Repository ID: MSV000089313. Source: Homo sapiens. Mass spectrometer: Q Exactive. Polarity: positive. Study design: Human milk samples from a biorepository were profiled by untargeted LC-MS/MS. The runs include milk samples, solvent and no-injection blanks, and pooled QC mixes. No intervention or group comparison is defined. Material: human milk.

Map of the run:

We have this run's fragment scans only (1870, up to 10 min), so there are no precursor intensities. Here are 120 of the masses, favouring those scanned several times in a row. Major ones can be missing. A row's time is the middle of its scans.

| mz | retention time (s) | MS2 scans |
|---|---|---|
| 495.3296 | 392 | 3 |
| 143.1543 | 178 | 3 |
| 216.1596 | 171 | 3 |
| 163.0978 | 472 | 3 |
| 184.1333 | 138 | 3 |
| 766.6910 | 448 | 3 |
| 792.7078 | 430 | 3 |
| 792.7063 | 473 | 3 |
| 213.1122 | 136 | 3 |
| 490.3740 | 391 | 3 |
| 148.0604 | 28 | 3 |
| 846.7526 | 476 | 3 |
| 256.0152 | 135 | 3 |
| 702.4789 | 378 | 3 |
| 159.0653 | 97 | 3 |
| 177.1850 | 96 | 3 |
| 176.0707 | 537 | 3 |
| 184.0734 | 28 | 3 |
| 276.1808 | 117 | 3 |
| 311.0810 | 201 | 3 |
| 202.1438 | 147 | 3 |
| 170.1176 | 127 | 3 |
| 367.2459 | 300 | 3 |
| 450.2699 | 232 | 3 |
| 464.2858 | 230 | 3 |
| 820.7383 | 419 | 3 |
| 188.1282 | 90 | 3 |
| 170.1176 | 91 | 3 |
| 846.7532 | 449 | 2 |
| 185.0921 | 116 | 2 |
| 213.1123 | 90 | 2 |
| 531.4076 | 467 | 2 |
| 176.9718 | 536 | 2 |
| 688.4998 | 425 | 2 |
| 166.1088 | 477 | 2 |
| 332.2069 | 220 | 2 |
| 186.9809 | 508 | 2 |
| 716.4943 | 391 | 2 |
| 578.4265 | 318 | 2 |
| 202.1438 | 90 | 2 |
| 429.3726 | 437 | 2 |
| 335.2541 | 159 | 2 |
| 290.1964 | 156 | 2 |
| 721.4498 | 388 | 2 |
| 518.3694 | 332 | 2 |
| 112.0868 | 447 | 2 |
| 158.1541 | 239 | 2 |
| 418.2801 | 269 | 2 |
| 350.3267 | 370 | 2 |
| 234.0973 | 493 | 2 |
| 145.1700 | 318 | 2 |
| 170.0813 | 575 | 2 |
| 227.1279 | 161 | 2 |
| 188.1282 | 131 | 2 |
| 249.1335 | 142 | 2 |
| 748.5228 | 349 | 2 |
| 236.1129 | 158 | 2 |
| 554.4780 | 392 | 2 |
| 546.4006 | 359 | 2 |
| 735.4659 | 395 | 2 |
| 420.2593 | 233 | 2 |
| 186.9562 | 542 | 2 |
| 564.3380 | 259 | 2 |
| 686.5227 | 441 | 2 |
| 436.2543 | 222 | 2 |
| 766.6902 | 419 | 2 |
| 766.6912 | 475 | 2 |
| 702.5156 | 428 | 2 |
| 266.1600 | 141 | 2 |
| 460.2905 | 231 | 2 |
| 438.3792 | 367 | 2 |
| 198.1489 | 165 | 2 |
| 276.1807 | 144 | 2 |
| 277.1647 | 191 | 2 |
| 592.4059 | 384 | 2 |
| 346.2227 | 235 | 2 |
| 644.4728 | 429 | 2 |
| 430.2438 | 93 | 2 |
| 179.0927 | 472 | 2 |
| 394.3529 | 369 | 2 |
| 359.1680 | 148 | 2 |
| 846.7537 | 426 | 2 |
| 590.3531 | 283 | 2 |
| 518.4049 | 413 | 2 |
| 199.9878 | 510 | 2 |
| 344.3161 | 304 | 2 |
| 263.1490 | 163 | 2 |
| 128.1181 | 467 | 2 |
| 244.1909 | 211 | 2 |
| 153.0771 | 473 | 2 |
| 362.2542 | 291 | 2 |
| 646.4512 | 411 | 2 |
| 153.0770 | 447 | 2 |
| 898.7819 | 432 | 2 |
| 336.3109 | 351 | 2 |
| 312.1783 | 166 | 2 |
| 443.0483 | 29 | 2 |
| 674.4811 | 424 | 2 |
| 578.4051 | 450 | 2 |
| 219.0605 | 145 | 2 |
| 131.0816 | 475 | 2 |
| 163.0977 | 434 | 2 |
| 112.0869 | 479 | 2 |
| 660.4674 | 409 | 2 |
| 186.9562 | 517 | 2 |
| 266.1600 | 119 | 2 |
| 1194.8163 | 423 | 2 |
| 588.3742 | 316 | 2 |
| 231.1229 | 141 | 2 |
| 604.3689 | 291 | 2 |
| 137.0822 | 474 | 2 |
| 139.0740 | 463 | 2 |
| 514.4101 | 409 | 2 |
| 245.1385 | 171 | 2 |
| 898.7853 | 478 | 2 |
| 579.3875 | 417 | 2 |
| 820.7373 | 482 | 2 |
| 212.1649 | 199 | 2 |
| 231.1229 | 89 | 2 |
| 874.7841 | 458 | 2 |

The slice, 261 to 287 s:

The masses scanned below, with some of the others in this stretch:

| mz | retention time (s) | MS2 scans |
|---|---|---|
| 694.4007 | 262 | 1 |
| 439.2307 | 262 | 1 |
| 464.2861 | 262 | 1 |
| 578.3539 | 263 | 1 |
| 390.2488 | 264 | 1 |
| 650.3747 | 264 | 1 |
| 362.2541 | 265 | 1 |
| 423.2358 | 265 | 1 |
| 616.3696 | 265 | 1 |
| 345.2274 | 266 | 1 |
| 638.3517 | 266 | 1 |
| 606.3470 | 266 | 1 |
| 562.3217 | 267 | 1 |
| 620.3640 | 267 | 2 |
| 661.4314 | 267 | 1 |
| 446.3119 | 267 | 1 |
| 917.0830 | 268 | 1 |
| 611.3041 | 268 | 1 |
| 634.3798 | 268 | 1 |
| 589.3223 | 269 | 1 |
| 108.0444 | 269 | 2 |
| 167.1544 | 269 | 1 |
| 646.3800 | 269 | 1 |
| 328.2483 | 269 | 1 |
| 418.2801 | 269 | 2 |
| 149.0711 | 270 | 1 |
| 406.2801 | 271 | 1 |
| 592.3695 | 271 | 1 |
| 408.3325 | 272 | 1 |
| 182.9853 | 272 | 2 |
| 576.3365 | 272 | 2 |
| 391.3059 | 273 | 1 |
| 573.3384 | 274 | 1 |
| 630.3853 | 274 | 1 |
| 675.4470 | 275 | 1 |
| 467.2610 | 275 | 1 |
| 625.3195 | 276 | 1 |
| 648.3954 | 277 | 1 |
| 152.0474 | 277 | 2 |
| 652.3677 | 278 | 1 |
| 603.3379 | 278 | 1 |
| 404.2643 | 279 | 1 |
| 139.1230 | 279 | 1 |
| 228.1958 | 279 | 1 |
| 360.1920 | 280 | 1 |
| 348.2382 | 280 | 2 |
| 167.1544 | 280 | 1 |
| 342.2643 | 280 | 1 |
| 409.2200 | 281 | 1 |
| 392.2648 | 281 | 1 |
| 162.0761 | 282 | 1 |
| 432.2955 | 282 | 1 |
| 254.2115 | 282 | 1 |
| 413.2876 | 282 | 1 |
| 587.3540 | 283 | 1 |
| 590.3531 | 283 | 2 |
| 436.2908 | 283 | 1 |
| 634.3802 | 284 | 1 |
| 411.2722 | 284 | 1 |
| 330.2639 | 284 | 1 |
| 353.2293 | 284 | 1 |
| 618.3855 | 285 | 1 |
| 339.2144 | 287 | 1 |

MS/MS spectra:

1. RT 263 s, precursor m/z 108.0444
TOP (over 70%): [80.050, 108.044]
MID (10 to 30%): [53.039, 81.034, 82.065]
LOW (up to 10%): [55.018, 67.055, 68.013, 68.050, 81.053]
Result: Composition C6H6NO+; not identified further.
Peak formulas, by exact mass: 53.039 = C4H5+; 55.018 = C3H3O+; 68.013 = C3H2NO+; 80.050 = C5H6N+; 81.034 = C5H5O+; 108.044 = precursor

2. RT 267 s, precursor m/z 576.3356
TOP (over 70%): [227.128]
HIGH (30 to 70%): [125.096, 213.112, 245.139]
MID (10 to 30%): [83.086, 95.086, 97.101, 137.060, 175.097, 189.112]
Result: By mass alone: 125.096 C8H13O+, 97.101 C7H13+, 95.086 C7H11+, 83.086 C6H11+. No confident formula. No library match.

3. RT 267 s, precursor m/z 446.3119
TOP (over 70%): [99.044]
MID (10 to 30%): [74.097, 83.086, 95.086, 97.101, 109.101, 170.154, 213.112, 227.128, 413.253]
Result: Ranked ion formulas (unconfirmed): C23H44NO7+, score 0.57. Assuming C23H44NO7+: fragments: 227.128 C12H19O4+, 213.112 C11H17O4+, 170.154 C10H20NO+, 109.101 C8H13+, 99.044 C5H7O2+, 97.101 C7H13+, 95.086 C7H11+, 83.086 C6H11+, 74.097 C4H12N+. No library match.

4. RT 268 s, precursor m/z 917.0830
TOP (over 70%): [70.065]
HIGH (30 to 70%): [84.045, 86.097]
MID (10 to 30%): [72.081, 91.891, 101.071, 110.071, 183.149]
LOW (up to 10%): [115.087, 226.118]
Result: By mass alone: 115.087 C5H11N2O+, 110.071 C5H8N3+, 101.071 C4H9N2O+, 86.097 C5H12N+, 84.045 C4H6NO+, 72.081 C4H10N+, 70.065 C4H8N+. Possible markers: 110.071 (histidine immonium), 86.097 (leucine or isoleucine immonium), 84.045 (glutamate or glutamine fragment). No confident formula. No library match.

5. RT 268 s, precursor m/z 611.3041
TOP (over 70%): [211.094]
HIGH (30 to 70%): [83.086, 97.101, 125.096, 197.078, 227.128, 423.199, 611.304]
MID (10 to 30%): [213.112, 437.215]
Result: Best ion formula, uncertain: C29H48NaO12+.
Peak formulas, by exact mass: 83.086 = C6H11+; 97.101 = C7H13+; 125.096 = C8H13O+; 197.078 = C8H14NaO4+; 211.094 = C9H16NaO4+; 213.112 = C11H17O4+; 227.128 = C12H19O4+; 423.199 = C20H32NaO8+; 437.215 = C21H34NaO8+; 611.304 = precursor

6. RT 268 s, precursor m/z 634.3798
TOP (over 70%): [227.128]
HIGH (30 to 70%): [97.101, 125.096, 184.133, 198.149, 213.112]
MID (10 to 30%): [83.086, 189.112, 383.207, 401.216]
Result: Best ion formula, uncertain: C31H56NO12+.
Peak formulas, by exact mass: 83.086 = C6H11+; 97.101 = C7H13+; 125.096 = C8H13O+; 184.133 = C10H18NO2+; 189.112 = C9H17O4+; 198.149 = C11H20NO2+; 213.112 = C11H17O4+; 227.128 = C12H19O4+; 383.207 = C20H31O7+; 401.216 = C20H33O8+

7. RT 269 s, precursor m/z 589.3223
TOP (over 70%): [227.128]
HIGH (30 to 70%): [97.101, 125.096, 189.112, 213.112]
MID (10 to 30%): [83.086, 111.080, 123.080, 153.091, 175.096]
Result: Best ion formula, uncertain: C29H49O12+.
Peak formulas, by exact mass: 83.086 = C6H11+; 97.101 = C7H13+; 111.080 = C7H11O+; 123.080 = C8H11O+; 125.096 = C8H13O+; 153.091 = C9H13O2+; 175.096 = C8H15O4+; 189.112 = C9H17O4+; 213.112 = C11H17O4+; 227.128 = C12H19O4+

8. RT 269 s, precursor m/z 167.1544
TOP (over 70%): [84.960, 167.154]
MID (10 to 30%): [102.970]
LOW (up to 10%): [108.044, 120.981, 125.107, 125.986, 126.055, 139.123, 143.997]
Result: Best ion formula, uncertain: C10H19N2+. This spectrum alone may not be enough to confirm it.

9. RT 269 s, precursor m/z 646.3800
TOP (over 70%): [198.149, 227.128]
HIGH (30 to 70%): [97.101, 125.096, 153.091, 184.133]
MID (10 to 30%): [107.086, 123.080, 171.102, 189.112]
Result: Best ion formula, uncertain: C32H56NO12+.
Peak formulas, by exact mass: 97.101 = C7H13+; 107.086 = C8H11+; 123.080 = C8H11O+; 125.096 = C8H13O+; 153.091 = C9H13O2+; 171.102 = C9H15O3+; 184.133 = C10H18NO2+; 189.112 = C9H17O4+; 198.149 = C11H20NO2+; 227.128 = C12H19O4+

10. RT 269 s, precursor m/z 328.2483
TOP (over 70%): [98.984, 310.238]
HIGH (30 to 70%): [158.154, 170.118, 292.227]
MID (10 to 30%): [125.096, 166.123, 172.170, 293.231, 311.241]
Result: Ion C18H34NO4+, likely [M+H]+ of C18H33NO4; structure open.
Peak formulas, by exact mass: 125.096 = C8H13O+; 158.154 = C9H20NO+; 166.123 = C10H16NO+; 170.118 = C9H16NO2+; 172.170 = C10H22NO+; 292.227 = C18H30NO2+; 310.238 = C18H32NO3+

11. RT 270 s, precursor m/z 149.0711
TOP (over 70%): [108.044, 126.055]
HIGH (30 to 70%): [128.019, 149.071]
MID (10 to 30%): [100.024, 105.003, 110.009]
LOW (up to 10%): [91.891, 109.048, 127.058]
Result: Composition C8H9N2O+; not identified further. Some main peaks are unassigned, so the spectrum may be mixed.

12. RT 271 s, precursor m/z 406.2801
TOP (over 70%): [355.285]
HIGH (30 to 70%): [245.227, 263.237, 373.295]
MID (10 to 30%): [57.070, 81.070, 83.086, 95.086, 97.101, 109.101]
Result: Best ion formula, uncertain: C20H40NO7+. This spectrum alone may not be enough to confirm it.
Peak formulas, by exact mass: 57.070 = C4H9+; 81.070 = C6H9+; 83.086 = C6H11+; 95.086 = C7H11+; 97.101 = C7H13+; 109.101 = C8H13+; 245.227 = C18H29+; 263.237 = C18H31O+

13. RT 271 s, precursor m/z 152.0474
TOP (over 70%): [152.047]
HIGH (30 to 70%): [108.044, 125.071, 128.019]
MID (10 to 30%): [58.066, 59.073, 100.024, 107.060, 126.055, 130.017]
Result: By mass alone: 108.044 C6H6NO+, 58.066 C3H8N+. No confident formula. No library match.

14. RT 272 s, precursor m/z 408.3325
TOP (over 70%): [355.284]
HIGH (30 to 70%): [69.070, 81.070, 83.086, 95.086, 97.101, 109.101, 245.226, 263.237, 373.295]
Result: Best ion formula, uncertain: C21H46NO6+. This ion alone may not settle the call.
Peak formulas, by exact mass: 69.070 = C5H9+; 81.070 = C6H9+; 83.086 = C6H11+; 95.086 = C7H11+; 97.101 = C7H13+; 109.101 = C8H13+; 245.226 = C18H29+; 263.237 = C18H31O+; 355.284 = C21H39O4+; 373.295 = C21H41O5+

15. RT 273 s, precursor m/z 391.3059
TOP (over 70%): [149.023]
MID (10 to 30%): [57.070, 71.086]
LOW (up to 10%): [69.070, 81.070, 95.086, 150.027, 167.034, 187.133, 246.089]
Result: Ion C21H43O6+, likely [M+H]+ of C21H42O6; structure open.

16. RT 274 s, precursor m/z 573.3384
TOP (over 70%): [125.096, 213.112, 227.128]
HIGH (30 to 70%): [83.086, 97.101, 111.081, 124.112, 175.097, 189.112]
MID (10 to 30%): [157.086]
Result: Ranked ion formulas (unconfirmed): C28H49N2O10+, score 0.63. Assuming C28H49N2O10+: fragments: 227.128 C12H19O4+, 213.112 C11H17O4+, 189.112 C9H17O4+, 175.097 C8H15O4+, 157.086 C8H13O3+, 125.096 C8H13O+, 124.112 C8H14N+, 111.081 C7H11O+, 97.101 C7H13+, 83.086 C6H11+. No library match.

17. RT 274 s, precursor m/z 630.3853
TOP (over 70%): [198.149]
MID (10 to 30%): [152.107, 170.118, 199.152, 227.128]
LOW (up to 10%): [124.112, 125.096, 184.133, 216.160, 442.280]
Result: Ranked ion formulas (unconfirmed): C32H56NO11+, score 0.81. Assuming C32H56NO11+: peaks explained: 442.280 C23H40NO7+, 227.128 C12H19O4+, 216.160 C11H22NO3+, 198.149 C11H20NO2+, 184.133 C10H18NO2+, 170.118 C9H16NO2+, 152.107 C9H14NO+, 125.096 C8H13O+. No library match.

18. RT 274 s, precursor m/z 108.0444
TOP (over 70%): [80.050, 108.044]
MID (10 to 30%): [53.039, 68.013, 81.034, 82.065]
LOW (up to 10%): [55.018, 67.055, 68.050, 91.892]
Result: Composition C6H6NO+; not identified further.
Peak formulas, by exact mass: 53.039 = C4H5+; 55.018 = C3H3O+; 68.013 = C3H2NO+; 80.050 = C5H6N+; 81.034 = C5H5O+; 108.044 = precursor
Candidates, with the chance of each: 0.18 3-amino-4-hydroxycyclohexa-2,5-dien-1-one, NC1=CC(=O)C=CC1O as [M+H-H2O]+; 0.05 Pyridine-3-carbaldehyde, O=Cc1cccnc1 as [M+H]+; 0.77 not listed

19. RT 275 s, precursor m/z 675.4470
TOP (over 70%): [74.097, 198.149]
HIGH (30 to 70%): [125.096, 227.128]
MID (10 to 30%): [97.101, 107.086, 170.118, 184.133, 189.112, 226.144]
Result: By mass alone: 170.118 C9H16NO2+, 125.096 C8H13O+, 107.086 C8H11+, 97.101 C7H13+, 74.097 C4H12N+. No confident formula. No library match.

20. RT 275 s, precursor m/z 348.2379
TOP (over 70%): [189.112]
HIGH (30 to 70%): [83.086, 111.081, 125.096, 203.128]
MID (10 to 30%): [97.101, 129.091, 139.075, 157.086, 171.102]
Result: Ion C17H34NO6+, likely [M+NH4]+ of C17H30O6; structure open. Class: Fatty Acyls.
Peak formulas, by exact mass: 83.086 = C6H11+; 97.101 = C7H13+; 111.081 = C7H11O+; 125.096 = C8H13O+; 129.091 = C7H13O2+; 139.075 = C8H11O2+; 157.086 = C8H13O3+; 171.102 = C9H15O3+; 189.112 = C9H17O4+; 203.128 = C10H19O4+
Candidates for C17H30O6 [M+NH4]+, with the chance of each: 0.11 O=C(O)CCCCCCCOC(=O)CCCCCCCC(=O)O (in silico); 0.89 not listed

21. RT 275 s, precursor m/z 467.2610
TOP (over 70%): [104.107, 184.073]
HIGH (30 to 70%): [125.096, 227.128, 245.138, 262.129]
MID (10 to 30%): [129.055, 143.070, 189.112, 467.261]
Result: By mass alone: 143.070 C7H11O3+, 129.055 C6H9O3+, 125.096 C8H13O+, 104.107 C5H14NO+. Possible markers: 104.107 (choline). Ranked ion formulas (unconfirmed): C21H43N2O5S2+, score 0.10. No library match.

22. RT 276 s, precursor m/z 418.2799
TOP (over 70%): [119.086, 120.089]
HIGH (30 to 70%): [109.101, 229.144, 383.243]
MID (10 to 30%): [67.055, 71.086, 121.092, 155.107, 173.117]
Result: Best ion formula, uncertain: C21H40NO7+.
Peak formulas, by exact mass: 67.055 = C5H7+; 71.086 = C5H11+; 109.101 = C8H13+; 119.086 = C9H11+; 155.107 = C9H15O2+; 173.117 = C9H17O3+; 229.144 = C12H21O4+; 383.243 = C21H35O6+

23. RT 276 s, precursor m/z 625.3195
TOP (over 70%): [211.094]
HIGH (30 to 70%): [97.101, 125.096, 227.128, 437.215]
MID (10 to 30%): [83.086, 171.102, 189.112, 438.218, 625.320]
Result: Best ion formula, uncertain: C30H50NaO12+.
Peak formulas, by exact mass: 83.086 = C6H11+; 97.101 = C7H13+; 125.096 = C8H13O+; 171.102 = C9H15O3+; 189.112 = C9H17O4+; 211.094 = C9H16NaO4+; 227.128 = C12H19O4+; 437.215 = C21H34NaO8+; 625.320 = precursor

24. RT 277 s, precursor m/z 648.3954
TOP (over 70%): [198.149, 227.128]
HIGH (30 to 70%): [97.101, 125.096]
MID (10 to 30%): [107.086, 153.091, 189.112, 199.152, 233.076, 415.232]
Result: Ranked ion formulas (unconfirmed): C32H58NO12+, score 0.61. Assuming C32H58NO12+: assigned product ions: 415.232 C21H35O8+, 227.128 C12H19O4+, 198.149 C11H20NO2+, 189.112 C9H17O4+, 153.091 C9H13O2+, 125.096 C8H13O+, 107.086 C8H11+, 97.101 C7H13+. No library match.

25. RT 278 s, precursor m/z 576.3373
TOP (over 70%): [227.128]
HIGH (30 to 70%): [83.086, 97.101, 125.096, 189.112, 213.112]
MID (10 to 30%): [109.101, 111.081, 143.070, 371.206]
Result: Ranked ion formulas (unconfirmed): C28H50NO11+, score 0.69. Assuming C28H50NO11+: fragment formulas: 371.206 C19H31O7+, 227.128 C12H19O4+, 213.112 C11H17O4+, 189.112 C9H17O4+, 143.070 C7H11O3+, 125.096 C8H13O+, 111.081 C7H11O+, 109.101 C8H13+, 97.101 C7H13+, 83.086 C6H11+. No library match.

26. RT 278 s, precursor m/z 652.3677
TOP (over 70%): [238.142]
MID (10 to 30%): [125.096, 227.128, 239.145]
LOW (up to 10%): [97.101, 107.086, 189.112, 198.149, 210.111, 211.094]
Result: By mass alone: 125.096 C8H13O+, 107.086 C8H11+, 97.101 C7H13+. No confident formula. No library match.

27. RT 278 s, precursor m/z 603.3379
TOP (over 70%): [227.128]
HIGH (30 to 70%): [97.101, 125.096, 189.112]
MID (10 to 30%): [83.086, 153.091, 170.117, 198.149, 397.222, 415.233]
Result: Best ion formula, uncertain: C30H51O12+.
Peak formulas, by exact mass: 83.086 = C6H11+; 97.101 = C7H13+; 125.096 = C8H13O+; 153.091 = C9H13O2+; 189.112 = C9H17O4+; 227.128 = C12H19O4+; 397.222 = C21H33O7+; 415.233 = C21H35O8+

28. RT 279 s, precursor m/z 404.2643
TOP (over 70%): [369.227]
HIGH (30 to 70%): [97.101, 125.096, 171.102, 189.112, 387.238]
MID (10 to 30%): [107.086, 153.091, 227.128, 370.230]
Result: Ion C20H38NO7+, likely [M+NH4]+ of C20H34O7; structure open.
Peak formulas, by exact mass: 97.101 = C7H13+; 107.086 = C8H11+; 125.096 = C8H13O+; 153.091 = C9H13O2+; 171.102 = C9H15O3+; 189.112 = C9H17O4+; 227.128 = C12H19O4+; 369.227 = C20H33O6+; 387.238 = C20H35O7+

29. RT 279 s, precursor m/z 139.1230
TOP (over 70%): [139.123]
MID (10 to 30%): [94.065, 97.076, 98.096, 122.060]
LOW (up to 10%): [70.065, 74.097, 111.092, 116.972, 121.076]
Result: Best ion formula, uncertain: C8H15N2+.
Peak formulas, by exact mass: 70.065 = C4H8N+; 74.097 = C4H12N+; 94.065 = C6H8N+; 97.076 = C5H9N2+; 98.096 = C6H12N+; 111.092 = C6H11N2+; 139.123 = precursor

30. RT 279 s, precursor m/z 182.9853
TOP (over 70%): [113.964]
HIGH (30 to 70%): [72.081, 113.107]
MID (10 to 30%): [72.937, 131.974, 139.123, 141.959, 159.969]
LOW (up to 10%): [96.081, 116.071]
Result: Reads as inorganic or metal-containing ion.

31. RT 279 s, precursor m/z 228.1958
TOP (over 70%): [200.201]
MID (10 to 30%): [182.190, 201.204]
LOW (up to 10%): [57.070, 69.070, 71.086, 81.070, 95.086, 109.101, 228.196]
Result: Composition C13H26NO2+; not identified further.
Peak formulas, by exact mass: 57.070 = C4H9+; 81.070 = C6H9+; 182.190 = C12H24N+; 200.201 = C12H26NO+; 228.196 = precursor

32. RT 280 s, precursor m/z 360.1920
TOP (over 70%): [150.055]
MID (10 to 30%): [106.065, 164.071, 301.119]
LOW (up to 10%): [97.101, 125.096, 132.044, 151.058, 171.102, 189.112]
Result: Ion C19H26N3O4+, likely [M+NH4]+ of C19H22N2O4; structure open. Class: Benzene and substituted derivatives.
Peak formulas, by exact mass: 97.101 = C7H13+; 106.065 = C7H8N+; 125.096 = C8H13O+; 132.044 = C8H6NO+; 150.055 = C8H8NO2+; 164.071 = C9H10NO2+; 171.102 = C9H15O3+; 189.112 = C9H17O4+; 301.119 = C16H17N2O4+
Candidates for C19H22N2O4 [M+NH4]+, with the chance of each: 0.21 COC(=O)Nc1ccc(Cc2ccc(NC(=O)OC(C)C)cc2)cc1 (in silico); 0.05 CCCOC(=O)Nc1ccc(Cc2ccc(NC(=O)OC)cc2)cc1; 0.74 not listed

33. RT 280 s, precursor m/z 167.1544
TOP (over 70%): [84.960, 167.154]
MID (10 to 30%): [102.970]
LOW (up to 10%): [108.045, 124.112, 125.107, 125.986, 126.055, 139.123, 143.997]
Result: Best ion formula, uncertain: C10H19N2+. This spectrum alone may not be enough to confirm it.

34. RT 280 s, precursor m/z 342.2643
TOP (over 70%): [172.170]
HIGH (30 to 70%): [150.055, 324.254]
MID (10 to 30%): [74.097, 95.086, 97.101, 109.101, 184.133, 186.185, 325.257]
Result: Composition C19H36NO4+; not identified further.
Peak formulas, by exact mass: 74.097 = C4H12N+; 95.086 = C7H11+; 97.101 = C7H13+; 109.101 = C8H13+; 150.055 = C8H8NO2+; 172.170 = C10H22NO+; 184.133 = C10H18NO2+; 186.185 = C11H24NO+; 324.254 = C19H34NO3+

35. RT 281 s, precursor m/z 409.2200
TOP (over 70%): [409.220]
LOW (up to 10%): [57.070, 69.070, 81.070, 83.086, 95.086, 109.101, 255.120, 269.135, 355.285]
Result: Comes out with scan 28, and the two masses fit one molecule, C20H34O7, as [M+NH4]+ there and [M+Na]+ here. The ion is then C20H34NaO7+.
Peak formulas, by exact mass: 57.070 = C4H9+; 69.070 = C5H9+; 81.070 = C6H9+; 83.086 = C6H11+; 95.086 = C7H11+; 109.101 = C8H13+; 255.120 = C11H20NaO5+; 269.135 = C12H22NaO5+; 409.220 = precursor

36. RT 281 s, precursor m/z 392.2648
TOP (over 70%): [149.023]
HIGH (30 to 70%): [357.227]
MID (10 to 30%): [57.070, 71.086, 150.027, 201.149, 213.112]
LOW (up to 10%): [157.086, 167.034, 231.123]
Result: Best ion formula, uncertain: C19H38NO7+.
Peak formulas, by exact mass: 57.070 = C4H9+; 71.086 = C5H11+; 149.023 = C8H5O3+; 157.086 = C8H13O3+; 167.034 = C8H7O4+; 201.149 = C11H21O3+; 213.112 = C11H17O4+; 231.123 = C11H19O5+; 357.227 = C19H33O6+

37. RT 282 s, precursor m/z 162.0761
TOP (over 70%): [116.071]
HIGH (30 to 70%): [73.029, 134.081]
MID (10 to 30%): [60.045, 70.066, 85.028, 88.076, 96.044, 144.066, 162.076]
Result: Composition C6H12NO4+; not identified further.
Peak formulas, by exact mass: 60.045 = C2H6NO+; 70.066 = C4H8N+; 73.029 = C3H5O2+; 85.028 = C4H5O2+; 88.076 = C4H10NO+; 96.044 = C5H6NO+; 116.071 = C5H10NO2+; 134.081 = C5H12NO3+; 144.066 = C6H10NO3+; 162.076 = precursor

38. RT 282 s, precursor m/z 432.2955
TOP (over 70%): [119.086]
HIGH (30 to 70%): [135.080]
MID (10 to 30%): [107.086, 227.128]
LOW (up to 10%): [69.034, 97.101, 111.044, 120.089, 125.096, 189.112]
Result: Best ion formula, uncertain: C22H42NO7+.
Peak formulas, by exact mass: 69.034 = C4H5O+; 97.101 = C7H13+; 107.086 = C8H11+; 119.086 = C9H11+; 125.096 = C8H13O+; 135.080 = C9H11O+; 227.128 = C12H19O4+

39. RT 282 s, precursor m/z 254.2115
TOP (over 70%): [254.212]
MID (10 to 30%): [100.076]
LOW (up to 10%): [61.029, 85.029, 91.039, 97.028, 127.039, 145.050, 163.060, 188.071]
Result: By mass alone: 100.076 C5H10NO+, 97.028 C5H5O2+, 85.029 C4H5O2+, 61.029 C2H5O2+. Ranked ion formulas (unconfirmed): C15H28NO2+, score 0.22. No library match.

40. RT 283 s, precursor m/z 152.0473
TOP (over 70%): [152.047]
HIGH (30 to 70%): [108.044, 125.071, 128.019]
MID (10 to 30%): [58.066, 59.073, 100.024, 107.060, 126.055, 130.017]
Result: Best ion formula, uncertain: C6H11KNO+. This ion alone may not settle the call. Some main peaks are unassigned, so the spectrum may be mixed.

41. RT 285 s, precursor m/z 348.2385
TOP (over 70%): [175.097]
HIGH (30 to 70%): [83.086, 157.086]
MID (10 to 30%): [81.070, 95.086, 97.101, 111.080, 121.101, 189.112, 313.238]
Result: Best ion formula, uncertain: C17H34NO6+.
Peak formulas, by exact mass: 81.070 = C6H9+; 83.086 = C6H11+; 95.086 = C7H11+; 97.101 = C7H13+; 111.080 = C7H11O+; 121.101 = C9H13+; 157.086 = C8H13O3+; 175.097 = C8H15O4+; 189.112 = C9H17O4+

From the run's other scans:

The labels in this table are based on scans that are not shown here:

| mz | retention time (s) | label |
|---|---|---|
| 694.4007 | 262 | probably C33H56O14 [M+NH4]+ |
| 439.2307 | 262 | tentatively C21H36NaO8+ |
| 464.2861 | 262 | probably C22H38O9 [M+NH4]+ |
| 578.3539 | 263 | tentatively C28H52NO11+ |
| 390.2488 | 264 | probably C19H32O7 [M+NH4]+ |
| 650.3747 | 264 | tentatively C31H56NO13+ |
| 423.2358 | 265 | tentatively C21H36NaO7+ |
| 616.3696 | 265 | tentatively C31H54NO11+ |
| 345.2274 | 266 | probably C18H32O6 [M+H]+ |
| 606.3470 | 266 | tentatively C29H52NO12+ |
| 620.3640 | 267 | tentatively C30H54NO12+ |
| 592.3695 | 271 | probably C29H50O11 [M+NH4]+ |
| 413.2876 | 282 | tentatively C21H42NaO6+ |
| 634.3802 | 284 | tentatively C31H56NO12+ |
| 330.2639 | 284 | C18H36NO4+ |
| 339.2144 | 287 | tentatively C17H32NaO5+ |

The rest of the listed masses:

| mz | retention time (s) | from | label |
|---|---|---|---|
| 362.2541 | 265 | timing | probably [M+NH4]+ of the molecule that gives 345.2274 (C18H32O6) |
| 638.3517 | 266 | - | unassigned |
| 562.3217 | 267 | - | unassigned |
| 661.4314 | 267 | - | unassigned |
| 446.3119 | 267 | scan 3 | unassigned |
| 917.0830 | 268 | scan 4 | unassigned |
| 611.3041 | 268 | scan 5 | tentatively C29H48NaO12+ |
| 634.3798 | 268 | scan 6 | tentatively C31H56NO12+ |
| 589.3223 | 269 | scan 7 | tentatively C29H49O12+ |
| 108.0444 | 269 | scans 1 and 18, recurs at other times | C6H6NO+ (perhaps background, or a peak's tail) |
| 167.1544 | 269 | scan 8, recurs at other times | tentatively C10H19N2+ (perhaps background, or a peak's tail) |
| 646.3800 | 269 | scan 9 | tentatively C32H56NO12+ |
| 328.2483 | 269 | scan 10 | probably C18H33NO4 [M+H]+ |
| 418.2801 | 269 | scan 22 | tentatively C21H40NO7+ |
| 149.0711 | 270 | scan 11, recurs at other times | probably C8H9N2O+ (the spectrum may be mixed) (perhaps background, or a peak's tail) |
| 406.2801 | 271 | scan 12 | tentatively C20H40NO7+ |
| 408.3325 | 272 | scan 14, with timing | probably [M+NH4]+ of the molecule that gives 391.3059 (C21H42O6) |
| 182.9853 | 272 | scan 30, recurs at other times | probably an inorganic or metal-containing ion (perhaps background, or a peak's tail) |
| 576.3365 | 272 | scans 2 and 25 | unassigned |
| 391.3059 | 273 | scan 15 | probably C21H42O6 [M+H]+ |
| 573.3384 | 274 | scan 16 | unassigned |
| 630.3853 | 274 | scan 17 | unassigned |
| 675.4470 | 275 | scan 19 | unassigned |
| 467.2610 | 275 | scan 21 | unassigned |
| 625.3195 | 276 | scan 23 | tentatively C30H50NaO12+ |
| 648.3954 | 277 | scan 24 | unassigned |
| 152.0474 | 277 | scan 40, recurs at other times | tentatively C6H11KNO+ (the spectrum may be mixed) (perhaps background, or a peak's tail) |
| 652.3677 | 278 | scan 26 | unassigned |
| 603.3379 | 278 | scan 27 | tentatively C30H51O12+ |
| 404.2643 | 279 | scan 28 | probably C20H34O7 [M+NH4]+ |
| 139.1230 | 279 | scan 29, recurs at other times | tentatively C8H15N2+ (perhaps background, or a peak's tail) |
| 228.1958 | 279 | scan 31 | C13H26NO2+ |
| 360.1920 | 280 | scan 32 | probably C19H22N2O4 [M+NH4]+ |
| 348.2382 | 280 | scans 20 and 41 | probably C17H30O6 [M+NH4]+ |
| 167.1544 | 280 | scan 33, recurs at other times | tentatively C10H19N2+ (perhaps background, or a peak's tail) |
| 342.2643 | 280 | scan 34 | C19H36NO4+ |
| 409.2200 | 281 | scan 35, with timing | probably [M+Na]+ of the molecule that gives 404.2643 (C20H34O7) |
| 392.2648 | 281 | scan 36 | tentatively C19H38NO7+ |
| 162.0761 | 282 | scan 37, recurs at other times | C6H12NO4+ (perhaps background, or a peak's tail) |
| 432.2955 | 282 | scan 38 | tentatively C22H42NO7+ |
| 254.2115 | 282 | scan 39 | unassigned |
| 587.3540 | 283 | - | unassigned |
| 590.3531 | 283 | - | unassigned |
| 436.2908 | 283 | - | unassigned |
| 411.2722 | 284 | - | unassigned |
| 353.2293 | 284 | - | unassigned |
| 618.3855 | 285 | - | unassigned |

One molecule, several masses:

- At 266 s, 2 masses probably come from one molecule, C18H32O6: 345.2274 [M+H]+ and 362.2541 [M+NH4]+.
- At 273 s, 2 masses probably come from one molecule, C21H42O6: 391.3059 [M+H]+ and 408.3325 [M+NH4]+.
- At 279 s, 2 masses probably come from one molecule, C20H34O7: 404.2643 [M+NH4]+ and 409.2200 [M+Na]+.